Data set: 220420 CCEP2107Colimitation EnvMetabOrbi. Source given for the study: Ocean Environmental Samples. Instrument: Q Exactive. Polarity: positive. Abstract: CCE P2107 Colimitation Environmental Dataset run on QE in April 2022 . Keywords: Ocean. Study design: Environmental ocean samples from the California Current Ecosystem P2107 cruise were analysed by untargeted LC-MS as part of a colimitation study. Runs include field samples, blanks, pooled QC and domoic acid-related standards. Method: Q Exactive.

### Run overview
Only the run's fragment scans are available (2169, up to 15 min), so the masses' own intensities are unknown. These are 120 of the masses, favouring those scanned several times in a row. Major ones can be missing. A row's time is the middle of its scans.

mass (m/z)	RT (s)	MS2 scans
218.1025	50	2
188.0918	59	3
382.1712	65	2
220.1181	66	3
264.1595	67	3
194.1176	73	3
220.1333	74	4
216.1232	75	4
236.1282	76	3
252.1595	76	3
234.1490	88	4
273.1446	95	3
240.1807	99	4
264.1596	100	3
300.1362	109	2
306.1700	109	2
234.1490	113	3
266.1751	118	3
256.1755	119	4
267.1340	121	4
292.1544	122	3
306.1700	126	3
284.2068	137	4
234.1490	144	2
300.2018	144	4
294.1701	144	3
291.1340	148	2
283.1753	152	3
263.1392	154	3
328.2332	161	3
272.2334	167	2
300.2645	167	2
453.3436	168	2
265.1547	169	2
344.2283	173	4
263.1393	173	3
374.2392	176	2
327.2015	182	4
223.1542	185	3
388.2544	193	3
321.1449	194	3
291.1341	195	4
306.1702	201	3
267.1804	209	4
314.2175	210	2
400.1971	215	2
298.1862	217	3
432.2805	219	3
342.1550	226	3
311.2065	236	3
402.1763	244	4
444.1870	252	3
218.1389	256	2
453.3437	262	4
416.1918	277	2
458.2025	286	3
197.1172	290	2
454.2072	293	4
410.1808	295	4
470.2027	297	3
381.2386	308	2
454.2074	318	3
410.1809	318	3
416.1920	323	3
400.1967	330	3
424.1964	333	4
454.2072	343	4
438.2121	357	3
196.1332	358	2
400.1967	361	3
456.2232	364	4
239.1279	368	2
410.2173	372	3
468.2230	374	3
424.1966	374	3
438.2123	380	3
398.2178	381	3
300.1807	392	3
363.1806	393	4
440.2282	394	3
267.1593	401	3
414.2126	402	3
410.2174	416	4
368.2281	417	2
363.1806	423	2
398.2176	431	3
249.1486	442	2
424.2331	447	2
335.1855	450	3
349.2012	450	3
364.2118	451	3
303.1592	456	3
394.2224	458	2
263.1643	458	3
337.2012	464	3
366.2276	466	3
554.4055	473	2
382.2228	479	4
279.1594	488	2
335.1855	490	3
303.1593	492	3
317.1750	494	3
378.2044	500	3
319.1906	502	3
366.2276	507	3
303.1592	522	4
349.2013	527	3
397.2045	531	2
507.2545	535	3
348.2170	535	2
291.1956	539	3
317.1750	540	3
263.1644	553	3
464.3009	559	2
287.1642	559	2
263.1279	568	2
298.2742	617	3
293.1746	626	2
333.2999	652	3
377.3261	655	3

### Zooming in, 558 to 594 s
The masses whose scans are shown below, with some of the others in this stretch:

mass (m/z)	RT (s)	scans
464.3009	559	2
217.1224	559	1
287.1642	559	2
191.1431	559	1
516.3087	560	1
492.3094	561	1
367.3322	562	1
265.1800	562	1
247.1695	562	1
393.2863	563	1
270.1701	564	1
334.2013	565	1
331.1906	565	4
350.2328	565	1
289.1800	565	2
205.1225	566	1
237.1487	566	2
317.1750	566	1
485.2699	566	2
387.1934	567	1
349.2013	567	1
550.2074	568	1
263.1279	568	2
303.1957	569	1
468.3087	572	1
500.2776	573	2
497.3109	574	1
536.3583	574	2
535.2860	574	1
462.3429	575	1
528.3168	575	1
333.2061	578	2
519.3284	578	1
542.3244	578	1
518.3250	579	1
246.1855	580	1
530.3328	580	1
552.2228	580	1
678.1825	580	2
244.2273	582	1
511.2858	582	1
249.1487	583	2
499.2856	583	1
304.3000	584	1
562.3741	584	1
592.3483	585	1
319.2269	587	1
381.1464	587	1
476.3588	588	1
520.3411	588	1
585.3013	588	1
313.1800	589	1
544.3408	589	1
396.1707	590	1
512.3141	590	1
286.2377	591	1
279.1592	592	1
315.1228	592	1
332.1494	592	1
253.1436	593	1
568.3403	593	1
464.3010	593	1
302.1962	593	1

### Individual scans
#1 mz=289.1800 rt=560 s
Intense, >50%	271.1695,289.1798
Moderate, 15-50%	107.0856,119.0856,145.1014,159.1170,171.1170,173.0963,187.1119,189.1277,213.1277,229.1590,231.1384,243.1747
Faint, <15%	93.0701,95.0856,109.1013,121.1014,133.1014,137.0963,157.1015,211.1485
Ion formula C18H25O3+; adduct and structure open. (p = 1.00).
Peaks:
93.0701 = C7H9+
95.0856 = C7H11+
107.0856 = C8H11+
109.1013 = C8H13+
119.0856 = C9H11+
137.0963 = C9H13O+
157.1015 = C12H13+
159.1170 = C12H15+
171.1170 = C13H15+
173.0963 = C12H13O+
187.1119 = C13H15O+
189.1277 = C13H17O+
211.1485 = C16H19+ (loss of C2H6O3)
213.1277 = C15H17O+ (loss of C3H8O2)
229.1590 = C16H21O+ (loss of C2H4O2)
231.1384 = C15H19O2+ (loss of C3H6O)
243.1747 = C17H23O+ (loss of CH2O2)
271.1695 = C18H23O2+ (loss of H2O)
289.1798 = C18H25O3+ (precursor)

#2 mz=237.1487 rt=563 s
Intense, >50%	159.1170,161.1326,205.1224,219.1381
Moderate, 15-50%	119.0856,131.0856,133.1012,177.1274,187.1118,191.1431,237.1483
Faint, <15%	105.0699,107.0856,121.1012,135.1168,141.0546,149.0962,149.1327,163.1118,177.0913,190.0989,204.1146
C14H21O3+; most likely C14H20O3 as [M+H]+. No structure assigned. (p = 0.90).
Peaks:
105.0699 = C8H9+
107.0856 = C8H11+
119.0856 = C9H11+
131.0856 = C10H11+
135.1168 = C10H15+
141.0546 = C7H9O3+ (loss of C7H12)
149.0962 = C10H13O+ (loss of C4H8O2)
149.1327 = C11H17+ (loss of C3H4O3)
159.1170 = C12H15+ (loss of C2H6O3)
161.1326 = C12H17+ (loss of C2H4O3)
163.1118 = C11H15O+ (loss of C3H6O2)
177.0913 = C11H13O2+ (loss of C3H8O)
177.1274 = C12H17O+ (loss of C2H4O2)
187.1118 = C13H15O+
191.1431 = C13H19O+ (loss of CH2O2)
205.1224 = C13H17O2+ (loss of CH4O)
219.1381 = C14H19O2+ (loss of H2O)
237.1483 = C14H21O3+ (precursor)

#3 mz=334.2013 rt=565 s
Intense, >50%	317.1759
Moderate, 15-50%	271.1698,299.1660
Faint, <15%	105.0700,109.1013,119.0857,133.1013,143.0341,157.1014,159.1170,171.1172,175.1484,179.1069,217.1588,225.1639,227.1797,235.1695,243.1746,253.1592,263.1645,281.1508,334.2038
C19H28NO4+; most likely C19H24O4 as [M+NH4]+. No structure assigned. (p = 0.98).
Peaks:
105.0700 = C8H9+
143.0341 = C6H7O4+
175.1484 = C13H19+
179.1069 = C11H15O2+
235.1695 = C15H23O2+ (loss of C4H5NO2)
243.1746 = C17H23O+ (loss of C2H5NO3)
253.1592 = C18H21O+
263.1645 = C16H23O3+ (loss of C3H5NO)
271.1698 = C18H23O2+ (loss of CH5NO2)
317.1759 = C19H25O4+ (loss of NH3)
334.2038 = C19H28NO4+ (precursor)

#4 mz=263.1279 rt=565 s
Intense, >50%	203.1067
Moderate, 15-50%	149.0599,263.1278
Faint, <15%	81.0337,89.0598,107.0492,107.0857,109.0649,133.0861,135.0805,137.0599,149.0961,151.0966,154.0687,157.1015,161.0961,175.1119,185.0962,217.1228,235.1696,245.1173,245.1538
Ion formula C15H19O4+; adduct and structure open. (p = 1.00).
Peaks:
81.0337 = C5H5O+
107.0492 = C7H7O+
135.0805 = C9H11O+
149.0599 = C9H9O2+
175.1119 = C12H15O+ (loss of C3H4O3)
203.1067 = C13H15O2+ (loss of C2H4O2)
245.1173 = C15H17O3+ (loss of H2O)
263.1278 = C15H19O4+ (precursor)

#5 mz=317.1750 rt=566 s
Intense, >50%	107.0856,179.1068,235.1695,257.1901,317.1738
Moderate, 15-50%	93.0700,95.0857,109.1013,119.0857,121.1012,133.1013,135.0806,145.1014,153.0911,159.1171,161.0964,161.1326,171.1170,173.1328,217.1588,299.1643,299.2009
Elutes with scan 3, and together they fit one molecule, C19H24O4, as [M+NH4]+ there and [M+H]+ here. The ion is then C19H25O4+.
Peaks:
93.0700 = C7H9+
95.0857 = C7H11+
107.0856 = C8H11+
109.1013 = C8H13+
119.0857 = C9H11+
135.0806 = C9H11O+
153.0911 = C9H13O2+
159.1171 = C12H15+
161.0964 = C11H13O+
161.1326 = C12H17+
171.1170 = C13H15+
173.1328 = C13H17+
179.1068 = C11H15O2+
217.1588 = C15H21O+
235.1695 = C15H23O2+ (loss of C4H2O2)
299.1643 = C19H23O3+ (loss of H2O)
317.1738 = C19H25O4+ (precursor)

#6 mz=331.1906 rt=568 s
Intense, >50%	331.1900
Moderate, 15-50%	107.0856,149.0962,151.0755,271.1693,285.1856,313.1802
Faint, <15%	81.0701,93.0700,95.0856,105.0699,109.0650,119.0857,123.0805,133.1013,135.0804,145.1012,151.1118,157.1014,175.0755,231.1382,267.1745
Ion formula C20H27O4+; adduct and structure open. (p = 1.00).
Peaks:
81.0701 = C6H9+
93.0700 = C7H9+
95.0856 = C7H11+
105.0699 = C8H9+
107.0856 = C8H11+
109.0650 = C7H9O+
119.0857 = C9H11+
123.0805 = C8H11O+
135.0804 = C9H11O+
149.0962 = C10H13O+
151.0755 = C9H11O2+
151.1118 = C10H15O+
157.1014 = C12H13+
175.0755 = C11H11O2+
231.1382 = C15H19O2+
267.1745 = C19H23O+ (loss of CH2O2 + H2O)
271.1693 = C18H23O2+ (loss of C2H4O2)
285.1856 = C19H25O2+ (loss of CH2O2)
313.1802 = C20H25O3+ (loss of H2O)
331.1900 = C20H27O4+ (precursor)

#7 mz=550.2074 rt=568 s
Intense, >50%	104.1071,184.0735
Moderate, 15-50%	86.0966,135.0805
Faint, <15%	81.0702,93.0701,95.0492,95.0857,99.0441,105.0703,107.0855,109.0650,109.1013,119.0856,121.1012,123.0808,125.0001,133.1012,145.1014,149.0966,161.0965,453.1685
Ranked ion formulas (unconfirmed): C30H32NO9+ 0.89. Under C30H32NO9+: fragments: 161.0965 C11H13O+, 149.0966 C10H13O+, 135.0805 C9H11O+, 123.0808 C8H11O+, 119.0856 C9H11+, 109.1013 C8H13+, 109.0650 C7H9O+, 107.0855 C8H11+, 105.0703 C8H9+, 104.1071 C5H14NO+, 99.0441 C5H7O2+, 95.0857 C7H11+, 95.0492 C6H7O+, 93.0701 C7H9+, 86.0966 C5H12N+, 81.0702 C6H9+.

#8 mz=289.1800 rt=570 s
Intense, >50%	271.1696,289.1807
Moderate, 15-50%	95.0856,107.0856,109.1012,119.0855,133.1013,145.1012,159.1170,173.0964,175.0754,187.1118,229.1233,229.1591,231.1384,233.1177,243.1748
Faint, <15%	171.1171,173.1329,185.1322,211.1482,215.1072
Ion formula C18H25O3+; adduct and structure open. (p = 1.00).
Peaks:
95.0856 = C7H11+
107.0856 = C8H11+
109.1012 = C8H13+
119.0855 = C9H11+
159.1170 = C12H15+
171.1171 = C13H15+
173.0964 = C12H13O+
173.1329 = C13H17+
175.0754 = C11H11O2+
185.1322 = C14H17+
187.1118 = C13H15O+
211.1482 = C16H19+ (loss of C2H6O3)
215.1072 = C14H15O2+ (loss of C4H10O)
229.1233 = C15H17O2+ (loss of C3H8O)
229.1591 = C16H21O+ (loss of C2H4O2)
231.1384 = C15H19O2+ (loss of C3H6O)
233.1177 = C14H17O3+ (loss of C4H8)
243.1748 = C17H23O+ (loss of CH2O2)
271.1696 = C18H23O2+ (loss of H2O)
289.1807 = C18H25O3+ (precursor)

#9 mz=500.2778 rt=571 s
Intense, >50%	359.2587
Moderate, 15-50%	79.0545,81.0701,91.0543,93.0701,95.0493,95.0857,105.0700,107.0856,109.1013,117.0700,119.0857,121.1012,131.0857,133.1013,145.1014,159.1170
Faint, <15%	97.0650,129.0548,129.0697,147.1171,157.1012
LPE 20:5, C25H42NO7P, [M+H]+; lysophosphatidylethanolamine by its class-specific fragments.
Peaks:
79.0545 = C6H7+
81.0701 = C6H9+
91.0543 = C7H7+
93.0701 = C7H9+
95.0493 = C6H7O+
95.0857 = C7H11+
97.0650 = C6H9O+
105.0700 = C8H9+
107.0856 = C8H11+
109.1013 = C8H13+
117.0700 = C9H9+
119.0857 = C9H11+
129.0548 = C6H9O3+
129.0697 = C10H9+
131.0857 = C10H11+
147.1171 = C11H15+
157.1012 = C12H13+
159.1170 = C12H15+
359.2587 = C23H35O3+

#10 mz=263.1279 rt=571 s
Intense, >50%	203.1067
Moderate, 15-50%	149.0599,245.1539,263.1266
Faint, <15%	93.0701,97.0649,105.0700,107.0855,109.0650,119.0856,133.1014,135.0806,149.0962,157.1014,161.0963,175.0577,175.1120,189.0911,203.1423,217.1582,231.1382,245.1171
Ion formula C15H19O4+; adduct and structure open. (p = 1.00).
Peaks:
93.0701 = C7H9+
97.0649 = C6H9O+
105.0700 = C8H9+
107.0855 = C8H11+
109.0650 = C7H9O+
119.0856 = C9H11+
135.0806 = C9H11O+
149.0599 = C9H9O2+
149.0962 = C10H13O+
157.1014 = C12H13+
161.0963 = C11H13O+
175.1120 = C12H15O+ (loss of C3H4O3)
189.0911 = C12H13O2+ (loss of C3H6O2)
203.1067 = C13H15O2+ (loss of C2H4O2)
245.1171 = C15H17O3+ (loss of H2O)
263.1266 = C15H19O4+ (precursor)

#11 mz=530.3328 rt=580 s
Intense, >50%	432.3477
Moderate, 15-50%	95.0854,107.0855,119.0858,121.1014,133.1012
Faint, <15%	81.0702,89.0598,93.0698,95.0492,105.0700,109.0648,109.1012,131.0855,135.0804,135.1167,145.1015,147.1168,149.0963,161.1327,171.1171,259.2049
C27H48NO9+; most likely C27H44O9 as [M+NH4]+. No structure assigned. A better scan would help confirm this. (p = 0.90).
Peaks:
81.0702 = C6H9+
89.0598 = C4H9O2+
93.0698 = C7H9+
95.0492 = C6H7O+
95.0854 = C7H11+
105.0700 = C8H9+
107.0855 = C8H11+
109.0648 = C7H9O+
109.1012 = C8H13+
119.0858 = C9H11+
131.0855 = C10H11+
135.0804 = C9H11O+
135.1167 = C10H15+
147.1168 = C11H15+
149.0963 = C10H13O+
161.1327 = C12H17+
171.1171 = C13H15+

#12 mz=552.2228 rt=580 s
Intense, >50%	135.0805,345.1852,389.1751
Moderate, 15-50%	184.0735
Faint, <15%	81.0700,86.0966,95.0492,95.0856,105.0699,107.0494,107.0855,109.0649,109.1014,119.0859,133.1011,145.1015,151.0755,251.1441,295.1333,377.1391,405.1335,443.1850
Ranked ion formulas (unconfirmed): C30H34NO9+ 0.85. Under C30H34NO9+: fragment formulas: 405.1335 C24H21O6+, 389.1751 C25H25O4+, 377.1391 C23H21O5+, 345.1852 C24H25O2+, 295.1333 C19H19O3+, 251.1441 C18H19O+, 135.0805 C9H11O+, 119.0859 C9H11+, 109.1014 C8H13+, 109.0649 C7H9O+, 107.0855 C8H11+, 107.0494 C7H7O+, 86.0966 C5H12N+.

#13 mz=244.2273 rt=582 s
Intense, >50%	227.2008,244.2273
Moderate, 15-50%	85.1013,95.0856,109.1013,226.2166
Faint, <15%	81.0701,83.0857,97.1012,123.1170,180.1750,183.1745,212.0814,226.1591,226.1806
Tentatively N-lauroylethanolamine, CCCCCCCCCCCC(=O)NCCO or a related isomer (C14H29NO2, [M+H]+). (p = 0.51). Likely class: Organonitrogen compounds.
Peaks:
81.0701 = C6H9+
83.0857 = C6H11+
85.1013 = C6H13+
95.0856 = C7H11+
97.1012 = C7H13+
109.1013 = C8H13+
123.1170 = C9H15+
183.1745 = C12H23O+ (loss of C2H7NO)
226.2166 = C14H28NO+ (loss of H2O)
227.2008 = C14H27O2+ (loss of NH3)
244.2273 = C14H30NO2+ (precursor)

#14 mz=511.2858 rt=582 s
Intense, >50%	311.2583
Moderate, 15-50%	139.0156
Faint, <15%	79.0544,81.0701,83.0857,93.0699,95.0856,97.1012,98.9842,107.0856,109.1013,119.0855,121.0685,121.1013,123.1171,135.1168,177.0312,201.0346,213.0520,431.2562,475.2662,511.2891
By mass alone: 135.1168 C10H15+, 95.0856 C7H11+, 83.0857 C6H11+, 81.0701 C6H9+.

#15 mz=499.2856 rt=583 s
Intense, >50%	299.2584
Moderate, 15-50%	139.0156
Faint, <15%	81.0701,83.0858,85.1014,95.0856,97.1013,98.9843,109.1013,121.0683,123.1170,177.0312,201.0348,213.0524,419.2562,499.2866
By mass alone: 95.0856 C7H11+, 81.0701 C6H9+.

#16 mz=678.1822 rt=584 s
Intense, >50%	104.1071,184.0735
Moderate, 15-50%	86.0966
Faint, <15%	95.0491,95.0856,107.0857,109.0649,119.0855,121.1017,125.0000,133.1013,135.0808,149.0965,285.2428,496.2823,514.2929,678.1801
By mass alone: 104.1071 C5H14NO+, 86.0966 C5H12N+. Often a marker: 104.1071 (choline); isomers are possible.

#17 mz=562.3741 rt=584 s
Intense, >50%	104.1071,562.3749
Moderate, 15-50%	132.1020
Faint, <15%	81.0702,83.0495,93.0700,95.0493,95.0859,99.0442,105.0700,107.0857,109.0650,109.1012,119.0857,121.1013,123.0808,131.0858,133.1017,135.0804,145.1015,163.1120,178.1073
Ion formula C32H52NO7+; adduct and structure open. A better scan would help confirm this. (p = 0.93).
Peaks:
81.0702 = C6H9+
83.0495 = C5H7O+
93.0700 = C7H9+
95.0493 = C6H7O+
95.0859 = C7H11+
99.0442 = C5H7O2+
104.1071 = C5H14NO+
105.0700 = C8H9+
107.0857 = C8H11+
109.0650 = C7H9O+
109.1012 = C8H13+
119.0857 = C9H11+
123.0808 = C8H11O+
131.0858 = C10H11+
132.1020 = C6H14NO2+
135.0804 = C9H11O+
163.1120 = C11H15O+
178.1073 = C7H16NO4+
562.3749 = C32H52NO7+ (precursor)

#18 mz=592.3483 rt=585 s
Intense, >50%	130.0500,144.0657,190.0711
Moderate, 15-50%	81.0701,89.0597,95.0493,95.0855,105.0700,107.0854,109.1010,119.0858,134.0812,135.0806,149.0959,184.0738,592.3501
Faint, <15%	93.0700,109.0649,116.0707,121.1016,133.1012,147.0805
Best ion formula, uncertain: C32H50NO9+. (p = 0.75).
Peaks:
81.0701 = C6H9+
93.0700 = C7H9+
95.0493 = C6H7O+
95.0855 = C7H11+
105.0700 = C8H9+
107.0854 = C8H11+
109.0649 = C7H9O+
109.1010 = C8H13+
116.0707 = C5H10NO2+
119.0858 = C9H11+
130.0500 = C5H8NO3+
134.0812 = C5H12NO3+
135.0806 = C9H11O+
144.0657 = C6H10NO3+
147.0805 = C10H11O+
149.0959 = C10H13O+
190.0711 = C7H12NO5+
592.3501 = C32H50NO9+ (precursor)

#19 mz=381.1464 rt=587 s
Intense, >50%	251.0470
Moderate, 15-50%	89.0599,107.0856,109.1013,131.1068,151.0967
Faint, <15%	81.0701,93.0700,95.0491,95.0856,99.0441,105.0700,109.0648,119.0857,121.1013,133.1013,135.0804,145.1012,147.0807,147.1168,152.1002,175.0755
By mass alone: 151.0967 C6H15O4+, 147.1168 C11H15+, 135.0804 C9H11O+, 131.1068 C7H15O2+, 119.0857 C9H11+, 109.1013 C8H13+, 109.0648 C7H9O+, 107.0856 C8H11+, 105.0700 C8H9+, 99.0441 C5H7O2+, 95.0856 C7H11+, 95.0491 C6H7O+, 93.0700 C7H9+, 89.0599 C4H9O2+, 81.0701 C6H9+. Often a marker: 89.0599 (polyethylene glycol unit); isomers are possible. Ranked ion formulas (unconfirmed): C19H26O6P+ 0.31.

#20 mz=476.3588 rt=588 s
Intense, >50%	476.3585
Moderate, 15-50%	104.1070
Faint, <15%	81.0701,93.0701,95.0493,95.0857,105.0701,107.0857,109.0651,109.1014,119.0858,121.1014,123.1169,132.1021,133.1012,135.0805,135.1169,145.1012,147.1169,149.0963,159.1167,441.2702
Best ion formula, uncertain: C25H50NO7+. A better scan would help confirm this. (p = 0.67).
Peaks:
81.0701 = C6H9+
93.0701 = C7H9+
95.0493 = C6H7O+
95.0857 = C7H11+
104.1070 = C5H14NO+
105.0701 = C8H9+
107.0857 = C8H11+
109.0651 = C7H9O+
109.1014 = C8H13+
119.0858 = C9H11+
123.1169 = C9H15+
132.1021 = C6H14NO2+
135.0805 = C9H11O+
135.1169 = C10H15+
147.1169 = C11H15+
149.0963 = C10H13O+
159.1167 = C12H15+
476.3585 = C25H50NO7+ (precursor)
Chance of each structure for C25H49NO7 [M+H]+:
CCCCCCCCCCCCCCC(=O)OCC(O)COC(OCC[N+](C)(C)C)C(=O)[O-], p=0.17
none of these, p=0.83

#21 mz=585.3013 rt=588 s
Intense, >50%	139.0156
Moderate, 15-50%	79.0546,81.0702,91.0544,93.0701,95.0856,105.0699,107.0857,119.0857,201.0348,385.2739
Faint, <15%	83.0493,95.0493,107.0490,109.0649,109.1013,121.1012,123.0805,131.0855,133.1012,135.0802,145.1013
By mass alone: 135.0802 C9H11O+, 131.0855 C10H11+, 123.0805 C8H11O+, 119.0857 C9H11+, 109.1013 C8H13+, 109.0649 C7H9O+, 107.0857 C8H11+, 107.0490 C7H7O+, 105.0699 C8H9+, 95.0856 C7H11+, 95.0493 C6H7O+, 93.0701 C7H9+, 91.0544 C7H7+, 83.0493 C5H7O+, 81.0702 C6H9+, 79.0546 C6H7+. Often a marker: 91.0544 (benzyl or tropylium); isomers are possible.

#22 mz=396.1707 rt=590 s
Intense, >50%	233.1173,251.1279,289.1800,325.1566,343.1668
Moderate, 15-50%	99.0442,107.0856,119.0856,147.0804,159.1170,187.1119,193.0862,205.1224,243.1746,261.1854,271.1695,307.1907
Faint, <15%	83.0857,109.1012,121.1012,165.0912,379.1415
Best ion formula, uncertain: C18H32Cl2NO4+. (p = 0.80).
Peaks:
83.0857 = C6H11+
99.0442 = C5H7O2+
107.0856 = C8H11+
109.1012 = C8H13+
119.0856 = C9H11+
147.0804 = C10H11O+
159.1170 = C12H15+
165.0912 = C10H13O2+
187.1119 = C13H15O+
193.0862 = C11H13O3+
205.1224 = C13H17O2+
243.1746 = C17H23O+
261.1854 = C17H25O2+

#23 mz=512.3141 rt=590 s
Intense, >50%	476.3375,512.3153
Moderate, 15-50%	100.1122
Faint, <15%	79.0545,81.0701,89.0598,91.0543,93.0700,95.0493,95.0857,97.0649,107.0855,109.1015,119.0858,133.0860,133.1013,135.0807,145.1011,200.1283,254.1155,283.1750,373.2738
Neutral losses: HCl to 476.3375. By mass alone: 135.0807 C9H11O+, 119.0858 C9H11+, 109.1015 C8H13+, 107.0855 C8H11+, 100.1122 C6H14N+, 97.0649 C6H9O+, 95.0857 C7H11+, 95.0493 C6H7O+, 93.0700 C7H9+, 91.0543 C7H7+, 89.0598 C4H9O2+, 81.0701 C6H9+, 79.0545 C6H7+. Often a marker: 89.0598 (polyethylene glycol unit); isomers are possible.

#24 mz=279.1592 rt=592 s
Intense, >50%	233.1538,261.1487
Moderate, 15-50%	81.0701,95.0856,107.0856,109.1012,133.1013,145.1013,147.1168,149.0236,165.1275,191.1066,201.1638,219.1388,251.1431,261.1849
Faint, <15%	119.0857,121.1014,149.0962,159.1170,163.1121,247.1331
Best ion formula, uncertain: C14H24NaO4+.

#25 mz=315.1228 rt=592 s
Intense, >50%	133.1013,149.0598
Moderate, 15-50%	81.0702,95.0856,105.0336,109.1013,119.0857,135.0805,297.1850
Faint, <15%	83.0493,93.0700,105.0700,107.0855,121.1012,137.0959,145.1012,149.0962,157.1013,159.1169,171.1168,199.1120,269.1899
Likely Diethylene glycol dibenzoate, O=C(OCCOCCOC(=O)c1ccccc1)c1ccccc1 or a close isomer (C18H18O5, [M+H]+). (p = 0.75).
Peaks:
81.0702 = C6H9+
83.0493 = C5H7O+
93.0700 = C7H9+
95.0856 = C7H11+
105.0336 = C7H5O+
105.0700 = C8H9+
107.0855 = C8H11+
109.1013 = C8H13+
119.0857 = C9H11+
135.0805 = C9H11O+
137.0959 = C9H13O+
149.0598 = C9H9O2+
149.0962 = C10H13O+
157.1013 = C12H13+
159.1169 = C12H15+
171.1168 = C13H15+
199.1120 = C14H15O+
Chance of each structure for C18H18O5 [M+H]+:
Diethylene glycol dibenzoate, O=C(OCCOCCOC(=O)c1ccccc1)c1ccccc1, p=0.16
none of these, p=0.84

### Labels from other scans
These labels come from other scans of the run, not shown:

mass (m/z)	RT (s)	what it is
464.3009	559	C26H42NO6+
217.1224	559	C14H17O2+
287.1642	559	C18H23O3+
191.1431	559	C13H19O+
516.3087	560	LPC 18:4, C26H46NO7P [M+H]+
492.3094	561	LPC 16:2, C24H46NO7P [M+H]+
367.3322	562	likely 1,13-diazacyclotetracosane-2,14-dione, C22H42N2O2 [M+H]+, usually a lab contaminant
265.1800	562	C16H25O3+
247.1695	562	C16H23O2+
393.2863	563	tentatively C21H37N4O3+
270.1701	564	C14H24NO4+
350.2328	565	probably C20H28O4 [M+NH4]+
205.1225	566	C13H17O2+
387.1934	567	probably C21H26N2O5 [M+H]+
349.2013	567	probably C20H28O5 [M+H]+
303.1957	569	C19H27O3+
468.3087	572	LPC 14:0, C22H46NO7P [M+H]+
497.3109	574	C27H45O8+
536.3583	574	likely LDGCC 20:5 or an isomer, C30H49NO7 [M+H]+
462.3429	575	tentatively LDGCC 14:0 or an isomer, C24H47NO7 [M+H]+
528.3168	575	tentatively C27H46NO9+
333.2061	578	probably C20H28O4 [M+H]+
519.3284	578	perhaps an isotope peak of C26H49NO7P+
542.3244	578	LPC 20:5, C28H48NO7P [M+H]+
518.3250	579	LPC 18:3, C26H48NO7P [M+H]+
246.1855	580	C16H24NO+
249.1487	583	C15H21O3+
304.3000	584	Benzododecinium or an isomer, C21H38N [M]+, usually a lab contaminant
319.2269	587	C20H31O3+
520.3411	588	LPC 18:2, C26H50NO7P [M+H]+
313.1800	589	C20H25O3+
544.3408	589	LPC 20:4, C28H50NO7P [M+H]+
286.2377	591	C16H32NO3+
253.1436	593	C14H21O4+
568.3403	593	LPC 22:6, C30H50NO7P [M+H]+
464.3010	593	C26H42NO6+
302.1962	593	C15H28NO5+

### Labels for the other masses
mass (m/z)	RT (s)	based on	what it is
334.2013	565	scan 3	probably C19H24O4 [M+NH4]+
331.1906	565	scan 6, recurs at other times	C20H27O4+ (perhaps background, or a peak's tail)
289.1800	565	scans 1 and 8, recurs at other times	C18H25O3+ (perhaps background, or a peak's tail)
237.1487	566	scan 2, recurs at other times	probably C14H20O3 [M+H]+ (perhaps background, or a peak's tail)
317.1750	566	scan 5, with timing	probably [M+H]+ of the molecule that gives 334.2013 (C19H24O4)
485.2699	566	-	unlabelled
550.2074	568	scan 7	unlabelled
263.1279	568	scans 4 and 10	C15H19O4+
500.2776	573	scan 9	LPE 20:5, C25H42NO7P [M+H]+
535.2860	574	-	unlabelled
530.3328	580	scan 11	probably C27H44O9 [M+NH4]+
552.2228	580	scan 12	unlabelled
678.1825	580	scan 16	unlabelled
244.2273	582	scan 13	tentatively N-lauroylethanolamine or an isomer, C14H29NO2 [M+H]+
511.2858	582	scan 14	unlabelled
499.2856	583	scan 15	unlabelled
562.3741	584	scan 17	probably C32H52NO7+
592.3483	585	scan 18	tentatively C32H50NO9+
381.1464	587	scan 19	unlabelled
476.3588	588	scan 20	tentatively C25H50NO7+
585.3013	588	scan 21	unlabelled
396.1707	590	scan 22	tentatively C18H32Cl2NO4+
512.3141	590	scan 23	unlabelled
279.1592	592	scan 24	tentatively C14H24NaO4+
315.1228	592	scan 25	likely Diethylene glycol dibenzoate or an isomer, C18H18O5 [M+H]+, usually a lab contaminant
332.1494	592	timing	probably [M+NH4]+ of the molecule that gives 315.1228 (likely Diethylene glycol dibenzoate or an isomer), usually a lab contaminant

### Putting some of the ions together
- At 565 s, 2 masses probably come from one molecule, C19H24O4: 334.2013 [M+NH4]+ and 317.1750 [M+H]+.
- At 592 s, 2 masses probably come from one molecule, likely Diethylene glycol dibenzoate or an isomer (C18H18O5), usually a lab contaminant: 315.1228 [M+H]+ and 332.1494 [M+NH4]+.